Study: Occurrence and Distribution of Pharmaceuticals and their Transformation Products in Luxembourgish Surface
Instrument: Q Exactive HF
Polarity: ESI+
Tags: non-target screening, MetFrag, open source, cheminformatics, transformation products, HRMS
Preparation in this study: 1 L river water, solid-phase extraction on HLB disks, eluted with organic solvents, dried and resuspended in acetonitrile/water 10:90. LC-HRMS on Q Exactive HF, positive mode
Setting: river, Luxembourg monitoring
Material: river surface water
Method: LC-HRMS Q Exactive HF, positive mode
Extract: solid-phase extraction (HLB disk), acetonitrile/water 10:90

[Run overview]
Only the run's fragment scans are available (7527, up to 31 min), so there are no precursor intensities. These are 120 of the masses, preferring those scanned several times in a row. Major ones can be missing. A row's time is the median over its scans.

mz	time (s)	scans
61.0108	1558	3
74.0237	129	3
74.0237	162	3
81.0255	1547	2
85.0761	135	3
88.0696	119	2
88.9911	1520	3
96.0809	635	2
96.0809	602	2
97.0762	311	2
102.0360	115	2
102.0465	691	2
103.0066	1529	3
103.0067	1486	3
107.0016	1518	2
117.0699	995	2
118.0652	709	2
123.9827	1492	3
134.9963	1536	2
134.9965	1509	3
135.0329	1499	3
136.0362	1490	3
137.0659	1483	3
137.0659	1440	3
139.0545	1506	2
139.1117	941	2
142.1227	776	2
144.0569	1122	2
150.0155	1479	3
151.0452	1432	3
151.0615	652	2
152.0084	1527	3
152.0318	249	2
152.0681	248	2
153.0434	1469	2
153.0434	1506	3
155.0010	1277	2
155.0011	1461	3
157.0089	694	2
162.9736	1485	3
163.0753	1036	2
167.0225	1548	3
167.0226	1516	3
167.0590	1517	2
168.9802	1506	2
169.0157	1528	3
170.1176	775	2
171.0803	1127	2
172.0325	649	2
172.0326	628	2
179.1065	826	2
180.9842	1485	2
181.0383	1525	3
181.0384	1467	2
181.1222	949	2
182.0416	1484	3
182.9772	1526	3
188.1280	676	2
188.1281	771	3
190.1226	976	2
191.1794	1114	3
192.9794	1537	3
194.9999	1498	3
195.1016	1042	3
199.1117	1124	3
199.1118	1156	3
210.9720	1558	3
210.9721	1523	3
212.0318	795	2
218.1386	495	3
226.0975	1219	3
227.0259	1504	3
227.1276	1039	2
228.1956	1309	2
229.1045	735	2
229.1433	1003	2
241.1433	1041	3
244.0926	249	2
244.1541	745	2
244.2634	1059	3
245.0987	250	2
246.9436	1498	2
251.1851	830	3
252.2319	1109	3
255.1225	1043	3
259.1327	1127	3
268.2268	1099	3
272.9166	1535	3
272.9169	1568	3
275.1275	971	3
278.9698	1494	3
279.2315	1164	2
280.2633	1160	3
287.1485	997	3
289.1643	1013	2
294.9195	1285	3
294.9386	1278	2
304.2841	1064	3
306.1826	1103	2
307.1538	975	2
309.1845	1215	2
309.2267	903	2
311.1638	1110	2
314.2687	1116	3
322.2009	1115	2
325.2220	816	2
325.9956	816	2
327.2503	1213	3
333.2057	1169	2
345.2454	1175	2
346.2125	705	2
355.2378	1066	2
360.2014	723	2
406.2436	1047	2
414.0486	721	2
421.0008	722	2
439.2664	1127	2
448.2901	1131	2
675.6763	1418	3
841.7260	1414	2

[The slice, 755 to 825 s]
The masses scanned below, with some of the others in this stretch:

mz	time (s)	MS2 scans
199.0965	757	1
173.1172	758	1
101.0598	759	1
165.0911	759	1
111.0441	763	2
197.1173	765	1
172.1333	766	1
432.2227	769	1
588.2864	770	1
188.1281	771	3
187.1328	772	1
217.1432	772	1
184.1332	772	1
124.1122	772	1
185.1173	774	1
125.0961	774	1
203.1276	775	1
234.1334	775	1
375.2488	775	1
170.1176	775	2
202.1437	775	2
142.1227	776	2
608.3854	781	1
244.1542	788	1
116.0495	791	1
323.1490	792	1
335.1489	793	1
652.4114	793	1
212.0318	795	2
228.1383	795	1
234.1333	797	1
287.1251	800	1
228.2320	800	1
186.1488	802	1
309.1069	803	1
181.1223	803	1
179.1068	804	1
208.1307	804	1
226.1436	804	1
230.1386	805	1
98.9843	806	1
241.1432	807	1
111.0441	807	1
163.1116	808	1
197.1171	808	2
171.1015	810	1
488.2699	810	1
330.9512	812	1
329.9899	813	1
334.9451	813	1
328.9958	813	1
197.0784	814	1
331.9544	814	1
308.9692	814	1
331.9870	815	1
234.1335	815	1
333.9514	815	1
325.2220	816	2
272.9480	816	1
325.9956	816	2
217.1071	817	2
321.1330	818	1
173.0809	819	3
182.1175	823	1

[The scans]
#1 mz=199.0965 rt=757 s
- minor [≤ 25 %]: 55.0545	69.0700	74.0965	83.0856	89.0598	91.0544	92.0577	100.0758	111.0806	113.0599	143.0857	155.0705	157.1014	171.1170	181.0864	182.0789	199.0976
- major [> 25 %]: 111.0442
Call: The ion is C10H15O4+. Confidence 0.99.
Peak assignments:
55.0545 C4H7+
69.0700 C5H9+
83.0856 C6H11+
89.0598 C4H9O2+
91.0544 C7H7+
111.0442 C6H7O2+
111.0806 C7H11O+
113.0599 C6H9O2+
155.0705 C8H11O3+
181.0864 C10H13O3+
199.0976 C10H15O4+ precursor

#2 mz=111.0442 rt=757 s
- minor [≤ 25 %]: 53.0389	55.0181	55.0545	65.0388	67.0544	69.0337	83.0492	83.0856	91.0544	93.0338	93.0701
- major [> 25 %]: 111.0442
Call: The ion is C6H7O2+. Confidence 1.00.
Peak assignments:
55.0181 C3H3O+
55.0545 C4H7+
65.0388 C5H5+
67.0544 C5H7+
69.0337 C4H5O+
83.0492 C5H7O+
93.0338 C6H5O+
111.0442 C6H7O2+ precursor

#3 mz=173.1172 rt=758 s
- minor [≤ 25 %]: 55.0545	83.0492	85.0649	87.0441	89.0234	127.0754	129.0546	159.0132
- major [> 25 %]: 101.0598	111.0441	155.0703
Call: The ion is C9H17O3+. Confidence 0.94.
Peak assignments:
55.0545 C4H7+
83.0492 C5H7O+
89.0234 C3H5O3+
101.0598 C5H9O2+
111.0441 C6H7O2+
127.0754 C7H11O2+
129.0546 C6H9O3+

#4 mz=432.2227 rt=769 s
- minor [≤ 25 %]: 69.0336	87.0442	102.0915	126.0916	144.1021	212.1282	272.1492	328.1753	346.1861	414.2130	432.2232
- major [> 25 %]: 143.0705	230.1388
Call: The ion is C20H34NO9+. Confidence 0.98.
Peak assignments:
69.0336 C4H5O+
143.0705 C7H11O3+
144.1021 C7H14NO2+
212.1282 C11H18NO3+
230.1388 C11H20NO4+
414.2130 C20H32NO8+
432.2232 C20H34NO9+ precursor

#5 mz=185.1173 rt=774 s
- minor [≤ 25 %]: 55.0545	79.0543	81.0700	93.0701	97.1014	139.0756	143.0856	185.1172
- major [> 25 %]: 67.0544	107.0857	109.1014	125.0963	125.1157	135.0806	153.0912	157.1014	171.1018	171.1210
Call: Likely formula C10H16O3 ([M+H]+, ion C10H17O3+). Confidence 0.85.
Peak assignments:
55.0545 C4H7+
67.0544 C5H7+
79.0543 C6H7+
81.0700 C6H9+
93.0701 C7H9+
97.1014 C7H13+
107.0857 C8H11+
109.1014 C8H13+
125.0963 C8H13O+
135.0806 C9H11O+
139.0756 C8H11O2+
153.0912 C9H13O2+
171.1018 C9H15O3+
185.1172 C10H17O3+ precursor

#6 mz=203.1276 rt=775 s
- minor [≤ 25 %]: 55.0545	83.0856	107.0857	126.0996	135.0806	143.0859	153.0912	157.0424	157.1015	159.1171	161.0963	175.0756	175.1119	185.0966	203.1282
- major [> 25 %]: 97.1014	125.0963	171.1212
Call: Likely formula C10H18O4 ([M+H]+, ion C10H19O4+). Confidence 0.93.
Peak assignments:
55.0545 C4H7+
83.0856 C6H11+
97.1014 C7H13+
107.0857 C8H11+
125.0963 C8H13O+
135.0806 C9H11O+
153.0912 C9H13O2+
203.1282 C10H19O4+ precursor
Candidates for C10H18O4 [M+H]+, with the chance of each:
COC(=O)CCCCCCCC(=O)O 0.18
Sebacic acid, O=C(O)CCCCCCCCC(=O)O 0.09
other 0.73

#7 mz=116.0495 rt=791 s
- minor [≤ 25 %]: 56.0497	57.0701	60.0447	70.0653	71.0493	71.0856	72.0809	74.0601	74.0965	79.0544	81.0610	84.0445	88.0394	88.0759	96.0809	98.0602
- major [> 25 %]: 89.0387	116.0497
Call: The ion is C8H6N+. Confidence 0.97.
Peak assignments:
89.0387 C7H5+
116.0497 C8H6N+ precursor

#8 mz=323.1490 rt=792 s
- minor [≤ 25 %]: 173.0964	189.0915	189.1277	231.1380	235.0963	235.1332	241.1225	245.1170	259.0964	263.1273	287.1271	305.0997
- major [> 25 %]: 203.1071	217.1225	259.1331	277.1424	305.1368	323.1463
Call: Precursor loses 2 H2O to 287.1271, C2H4O2 to 263.1273, CH2O2 + H2O to 259.1331.

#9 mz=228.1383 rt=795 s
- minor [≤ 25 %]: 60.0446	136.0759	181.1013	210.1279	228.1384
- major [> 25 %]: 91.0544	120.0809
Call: Likely formula C15H17NO ([M+H]+, ion C15H18NO+). Confidence 0.97. Class: Benzene and substituted derivatives.
Peak assignments:
60.0446 C2H6NO+
91.0544 C7H7+
120.0809 C8H10N+
181.1013 C14H13+
228.1384 C15H18NO+ precursor

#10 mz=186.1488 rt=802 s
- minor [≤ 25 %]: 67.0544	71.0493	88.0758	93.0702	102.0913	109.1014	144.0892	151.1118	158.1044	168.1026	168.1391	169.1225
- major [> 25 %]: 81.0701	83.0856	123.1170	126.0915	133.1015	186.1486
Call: The ion is C10H20NO2+. Confidence 1.00.
Peak assignments:
67.0544 C5H7+
71.0493 C4H7O+
81.0701 C6H9+
83.0856 C6H11+
88.0758 C4H10NO+
93.0702 C7H9+
102.0913 C5H12NO+
109.1014 C8H13+
123.1170 C9H15+
126.0915 C7H12NO+
133.1015 C10H13+
151.1118 C10H15O+
168.1391 C10H18NO+
169.1225 C10H17O2+
186.1486 C10H20NO2+ precursor

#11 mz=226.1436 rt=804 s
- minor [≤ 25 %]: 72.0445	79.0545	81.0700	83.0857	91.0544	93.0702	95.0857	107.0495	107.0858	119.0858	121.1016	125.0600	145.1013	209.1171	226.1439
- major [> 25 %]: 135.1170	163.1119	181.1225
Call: The ion is C12H20NO3+. Confidence 1.00.
Peak assignments:
79.0545 C6H7+
81.0700 C6H9+
83.0857 C6H11+
91.0544 C7H7+
93.0702 C7H9+
95.0857 C7H11+
107.0495 C7H7O+
107.0858 C8H11+
119.0858 C9H11+
121.1016 C9H13+
125.0600 C7H9O2+
135.1170 C10H15+
145.1013 C11H13+
163.1119 C11H15O+
181.1225 C11H17O2+
209.1171 C12H17O3+
226.1439 C12H20NO3+ precursor

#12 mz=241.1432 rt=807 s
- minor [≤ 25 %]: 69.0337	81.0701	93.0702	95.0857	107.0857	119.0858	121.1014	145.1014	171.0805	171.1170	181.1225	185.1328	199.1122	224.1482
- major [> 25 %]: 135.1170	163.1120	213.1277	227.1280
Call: Likely formula C13H20O4 ([M+H]+, ion C13H21O4+). Confidence 0.93.
Peak assignments:
69.0337 C4H5O+
81.0701 C6H9+
93.0702 C7H9+
95.0857 C7H11+
107.0857 C8H11+
119.0858 C9H11+
121.1014 C9H13+
135.1170 C10H15+
145.1014 C11H13+
163.1120 C11H15O+
171.0805 C12H11O+
181.1225 C11H17O2+
227.1280 C12H19O4+

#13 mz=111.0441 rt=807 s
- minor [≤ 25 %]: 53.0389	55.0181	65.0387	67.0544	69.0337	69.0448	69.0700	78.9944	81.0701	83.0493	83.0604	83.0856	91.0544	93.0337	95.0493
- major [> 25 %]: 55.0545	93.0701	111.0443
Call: Likely formula C6H6O2 ([M+H]+, ion C6H7O2+).

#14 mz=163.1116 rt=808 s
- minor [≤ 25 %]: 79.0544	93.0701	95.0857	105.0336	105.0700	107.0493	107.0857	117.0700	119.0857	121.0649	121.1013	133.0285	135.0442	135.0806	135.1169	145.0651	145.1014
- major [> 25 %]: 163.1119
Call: The ion is C11H15O+. Confidence 1.00.
Peak assignments:
79.0544 C6H7+
93.0701 C7H9+
95.0857 C7H11+
105.0336 C7H5O+
105.0700 C8H9+
107.0493 C7H7O+
107.0857 C8H11+
117.0700 C9H9+
119.0857 C9H11+
121.0649 C8H9O+
121.1013 C9H13+
135.0806 C9H11O+
135.1169 C10H15+
145.1014 C11H13+
163.1119 C11H15O+ precursor

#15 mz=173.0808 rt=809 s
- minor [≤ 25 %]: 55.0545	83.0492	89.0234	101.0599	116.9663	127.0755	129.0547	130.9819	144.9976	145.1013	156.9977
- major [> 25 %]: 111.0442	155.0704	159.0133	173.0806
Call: The ion is C8H13O4+. May be an in-source fragment. Confidence 0.96.
Peak assignments:
55.0545 C4H7+
83.0492 C5H7O+
101.0599 C5H9O2+
111.0442 C6H7O2+
129.0547 C6H9O3+
155.0704 C8H11O3+
173.0806 C8H13O4+ precursor

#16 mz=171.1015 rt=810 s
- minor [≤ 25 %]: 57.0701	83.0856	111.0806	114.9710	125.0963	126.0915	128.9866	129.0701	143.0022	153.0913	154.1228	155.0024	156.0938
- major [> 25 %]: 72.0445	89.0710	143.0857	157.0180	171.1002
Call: The ion is C9H15O3+. A better scan would help confirm this.

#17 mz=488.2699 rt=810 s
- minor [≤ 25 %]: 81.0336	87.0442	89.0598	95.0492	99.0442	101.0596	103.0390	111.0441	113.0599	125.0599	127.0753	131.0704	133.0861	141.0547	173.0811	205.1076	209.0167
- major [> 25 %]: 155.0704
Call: Tentative formulas, best first: C20H42NO12+, score 0.83. If right, neutral C20H38O12, [M+NH4]+. If C20H42NO12+: fragments: 173.0811 C8H13O4+, 155.0704 C8H11O3+, 141.0547 C7H9O3+, 133.0861 C6H13O3+, 127.0753 C7H11O2+, 125.0599 C7H9O2+, 113.0599 C6H9O2+, 111.0441 C6H7O2+, 99.0442 C5H7O2+, 95.0492 C6H7O+, 89.0598 C4H9O2+, 87.0442 C4H7O2+, 81.0336 C5H5O+.

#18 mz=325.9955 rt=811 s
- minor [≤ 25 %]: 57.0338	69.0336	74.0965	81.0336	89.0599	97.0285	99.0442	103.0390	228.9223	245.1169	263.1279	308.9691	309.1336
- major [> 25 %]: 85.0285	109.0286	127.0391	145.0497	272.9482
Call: Tentatively Chloralose, OCC(O)C1OC2OC(C(Cl)(Cl)Cl)OC2C1O or a related isomer (C8H11Cl3O6, [M+NH4]+). Confidence 0.68.
Peak assignments:
57.0338 C3H5O+
69.0336 C4H5O+
81.0336 C5H5O+
85.0285 C4H5O2+
89.0599 C4H9O2+
97.0285 C5H5O2+
99.0442 C5H7O2+
103.0390 C4H7O3+
109.0286 C6H5O2+
127.0391 C6H7O3+
145.0497 C6H9O4+
228.9223 C6H4Cl3O3+
272.9482 C8H8Cl3O4+
308.9691 C8H12Cl3O6+
Candidates for C8H11Cl3O6 [M+NH4]+, with the chance of each:
Chloralose, OCC(O)C1OC2OC(C(Cl)(Cl)Cl)OC2C1O 0.24
other 0.76

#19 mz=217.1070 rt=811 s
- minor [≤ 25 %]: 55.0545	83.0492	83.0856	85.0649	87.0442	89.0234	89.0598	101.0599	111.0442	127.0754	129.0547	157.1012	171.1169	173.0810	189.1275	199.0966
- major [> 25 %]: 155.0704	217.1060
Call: The ion is C10H17O5+. Confidence 0.99.
Peak assignments:
83.0492 C5H7O+
83.0856 C6H11+
85.0649 C5H9O+
101.0599 C5H9O2+
111.0442 C6H7O2+
127.0754 C7H11O2+
129.0547 C6H9O3+
155.0704 C8H11O3+
173.0810 C8H13O4+
199.0966 C10H15O4+
217.1060 C10H17O5+ precursor

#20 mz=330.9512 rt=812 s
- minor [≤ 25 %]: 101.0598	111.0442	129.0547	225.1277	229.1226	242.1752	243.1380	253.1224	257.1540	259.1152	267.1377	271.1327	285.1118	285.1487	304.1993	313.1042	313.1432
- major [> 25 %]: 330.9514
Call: Elutes with scan 18, and together they fit one molecule, C8H11Cl3O6, as [M+NH4]+ there and [M+Na]+ here. That would make the ion C8H11Cl3NaO6+.

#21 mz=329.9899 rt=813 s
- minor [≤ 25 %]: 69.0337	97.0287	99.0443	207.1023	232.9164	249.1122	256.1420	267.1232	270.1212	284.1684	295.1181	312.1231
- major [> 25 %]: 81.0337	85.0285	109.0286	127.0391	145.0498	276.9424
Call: Best formula C8H10BrF2N3O4 as [M+H]+; not identified further.
Peak assignments:
69.0337 C4H5O+
81.0337 C5H5O+
85.0285 C4H5O2+
97.0287 C5H5O2+
99.0443 C5H7O2+
109.0286 C6H5O2+
127.0391 C6H7O3+
145.0498 C6H9O4+
276.9424 C8H4BrF2N2O2+

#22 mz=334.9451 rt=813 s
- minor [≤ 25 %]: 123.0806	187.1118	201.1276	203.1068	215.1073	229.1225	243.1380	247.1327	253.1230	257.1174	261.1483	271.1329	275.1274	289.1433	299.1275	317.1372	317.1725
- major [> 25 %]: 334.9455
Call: Low-mass fragments fit 123.0806 C8H11O+.

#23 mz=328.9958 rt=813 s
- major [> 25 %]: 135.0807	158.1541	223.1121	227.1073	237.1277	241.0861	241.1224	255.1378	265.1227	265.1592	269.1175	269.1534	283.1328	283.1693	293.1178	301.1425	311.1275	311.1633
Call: Not annotated.

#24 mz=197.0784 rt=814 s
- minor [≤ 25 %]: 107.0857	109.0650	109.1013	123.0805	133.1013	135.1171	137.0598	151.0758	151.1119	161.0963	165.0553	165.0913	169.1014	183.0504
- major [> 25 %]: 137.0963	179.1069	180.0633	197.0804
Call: The ion is C8H14NaO4+. Another ion of the same compound would help confirm this.

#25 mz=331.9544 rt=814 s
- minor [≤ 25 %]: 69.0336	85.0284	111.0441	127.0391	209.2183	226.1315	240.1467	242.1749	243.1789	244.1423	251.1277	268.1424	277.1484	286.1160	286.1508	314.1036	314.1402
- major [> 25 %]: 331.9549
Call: Low-mass fragments fit 127.0391 C6H7O3+, 111.0441 C6H7O2+, 85.0284 C4H5O2+, 69.0336 C4H5O+.

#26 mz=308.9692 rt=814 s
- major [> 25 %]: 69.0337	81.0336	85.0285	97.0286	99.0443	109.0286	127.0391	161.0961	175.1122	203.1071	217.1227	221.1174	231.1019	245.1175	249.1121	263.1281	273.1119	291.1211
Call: Tentatively Chloralose, OCC(O)C1OC2OC(C(Cl)(Cl)Cl)OC2C1O or a related isomer (C8H11Cl3O6, [M+H]+).

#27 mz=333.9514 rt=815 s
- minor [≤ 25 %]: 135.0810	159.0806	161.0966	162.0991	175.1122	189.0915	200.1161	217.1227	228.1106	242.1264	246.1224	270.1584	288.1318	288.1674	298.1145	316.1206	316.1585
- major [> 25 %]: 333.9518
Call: No annotation.

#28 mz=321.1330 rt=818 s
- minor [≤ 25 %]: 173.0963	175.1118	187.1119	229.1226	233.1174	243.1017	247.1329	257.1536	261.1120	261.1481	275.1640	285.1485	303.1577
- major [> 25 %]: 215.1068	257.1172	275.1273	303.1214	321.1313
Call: Precursor loses CH2O2 to 275.1273, C2H4O2 to 261.1120, CH2O2 + H2O to 257.1172, C2H2O3 to 247.1329.

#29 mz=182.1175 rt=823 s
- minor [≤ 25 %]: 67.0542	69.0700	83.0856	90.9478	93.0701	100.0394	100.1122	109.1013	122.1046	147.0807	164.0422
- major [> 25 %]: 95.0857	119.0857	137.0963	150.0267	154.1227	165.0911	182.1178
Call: The ion is C10H16NO2+. Confidence 1.00.
Peak assignments:
67.0542 C5H7+
69.0700 C5H9+
83.0856 C6H11+
93.0701 C7H9+
95.0857 C7H11+
100.0394 C4H6NO2+
100.1122 C6H14N+
109.1013 C8H13+
119.0857 C9H11+
137.0963 C9H13O+
147.0807 C10H11O+
154.1227 C9H16NO+
165.0911 C10H13O2+
182.1178 C10H16NO2+ precursor

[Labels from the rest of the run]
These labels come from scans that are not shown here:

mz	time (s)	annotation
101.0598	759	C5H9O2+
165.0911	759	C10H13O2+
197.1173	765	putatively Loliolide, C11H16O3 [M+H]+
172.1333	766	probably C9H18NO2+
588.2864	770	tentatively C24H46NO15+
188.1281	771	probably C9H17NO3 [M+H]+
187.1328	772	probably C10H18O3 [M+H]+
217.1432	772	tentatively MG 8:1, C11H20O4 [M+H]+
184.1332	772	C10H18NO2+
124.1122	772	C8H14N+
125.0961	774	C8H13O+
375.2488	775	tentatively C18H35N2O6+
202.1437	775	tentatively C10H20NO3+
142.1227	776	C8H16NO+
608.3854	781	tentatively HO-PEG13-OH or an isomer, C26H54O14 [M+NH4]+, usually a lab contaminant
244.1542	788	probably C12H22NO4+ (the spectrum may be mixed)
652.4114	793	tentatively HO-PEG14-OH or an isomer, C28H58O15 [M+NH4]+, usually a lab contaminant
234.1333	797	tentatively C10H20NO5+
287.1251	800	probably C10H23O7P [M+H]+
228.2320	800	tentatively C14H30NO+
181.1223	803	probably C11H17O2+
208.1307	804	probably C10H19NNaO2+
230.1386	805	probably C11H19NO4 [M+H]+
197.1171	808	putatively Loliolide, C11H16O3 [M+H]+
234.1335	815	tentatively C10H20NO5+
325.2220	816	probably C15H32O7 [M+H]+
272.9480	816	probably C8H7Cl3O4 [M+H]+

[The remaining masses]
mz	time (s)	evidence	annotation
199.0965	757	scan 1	C10H15O4+
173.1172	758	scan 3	C9H17O3+
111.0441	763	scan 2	C6H7O2+
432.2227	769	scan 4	C20H34NO9+
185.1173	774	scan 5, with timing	probably [M+H-H2O]+ of the molecule that gives 203.1276 (C10H18O4)
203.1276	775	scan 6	probably C10H18O4 [M+H]+
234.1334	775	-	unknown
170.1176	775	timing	probably [M+H-H2O]+ of the molecule that gives 188.1281 (C9H17NO3)
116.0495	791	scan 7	C8H6N+
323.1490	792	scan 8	unknown
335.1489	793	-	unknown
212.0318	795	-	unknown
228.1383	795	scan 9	probably C15H17NO [M+H]+
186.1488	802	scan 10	C10H20NO2+
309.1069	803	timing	probably [M+Na]+ of the molecule that gives 287.1251 (C10H23O7P)
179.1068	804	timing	probably [M+H-H2O]+ of the molecule that gives 197.1171 (putatively Loliolide)
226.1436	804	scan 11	C12H20NO3+
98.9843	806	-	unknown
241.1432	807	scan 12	probably C13H20O4 [M+H]+
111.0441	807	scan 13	probably C6H6O2 [M+H]+
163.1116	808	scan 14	C11H15O+
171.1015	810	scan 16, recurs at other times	probably C9H15O3+ (perhaps background, or a peak's tail)
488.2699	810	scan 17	unknown
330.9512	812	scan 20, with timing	probably [M+Na]+ of the molecule that gives 308.9692 (tentatively Chloralose or an isomer)
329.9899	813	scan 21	probably C8H10BrF2N3O4 [M+H]+
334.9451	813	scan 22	unknown
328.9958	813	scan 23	unknown
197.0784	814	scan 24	probably C8H14NaO4+
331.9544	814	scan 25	unknown
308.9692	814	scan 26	tentatively Chloralose or an isomer, C8H11Cl3O6 [M+H]+
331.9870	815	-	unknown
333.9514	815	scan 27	unknown
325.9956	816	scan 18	tentatively Chloralose or an isomer, C8H11Cl3O6 [M+NH4]+
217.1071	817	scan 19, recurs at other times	C10H17O5+ (perhaps background, or a peak's tail)
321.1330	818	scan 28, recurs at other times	unknown (perhaps background, or a peak's tail)
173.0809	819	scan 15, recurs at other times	probably C8H13O4+ (perhaps background, or a peak's tail)
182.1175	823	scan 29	C10H16NO2+

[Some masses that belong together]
- At 771 s, 2 masses probably come from one molecule, C9H17NO3: 188.1281 [M+H]+ and 170.1176 [M+H-H2O]+.
- At 775 s, 2 masses probably come from one molecule, C10H18O4: 203.1276 [M+H]+ and 185.1173 [M+H-H2O]+.
- At 800 s, 2 masses probably come from one molecule, C10H23O7P: 287.1251 [M+H]+ and 309.1069 [M+Na]+.
- At 808 s, 2 masses probably come from one molecule, putatively Loliolide (C11H16O3): 197.1171 [M+H]+ and 179.1068 [M+H-H2O]+.
- At 814 s, 2 masses probably come from one molecule, tentatively Chloralose or an isomer (C8H11Cl3O6): 308.9692 [M+H]+ and 330.9512 [M+Na]+.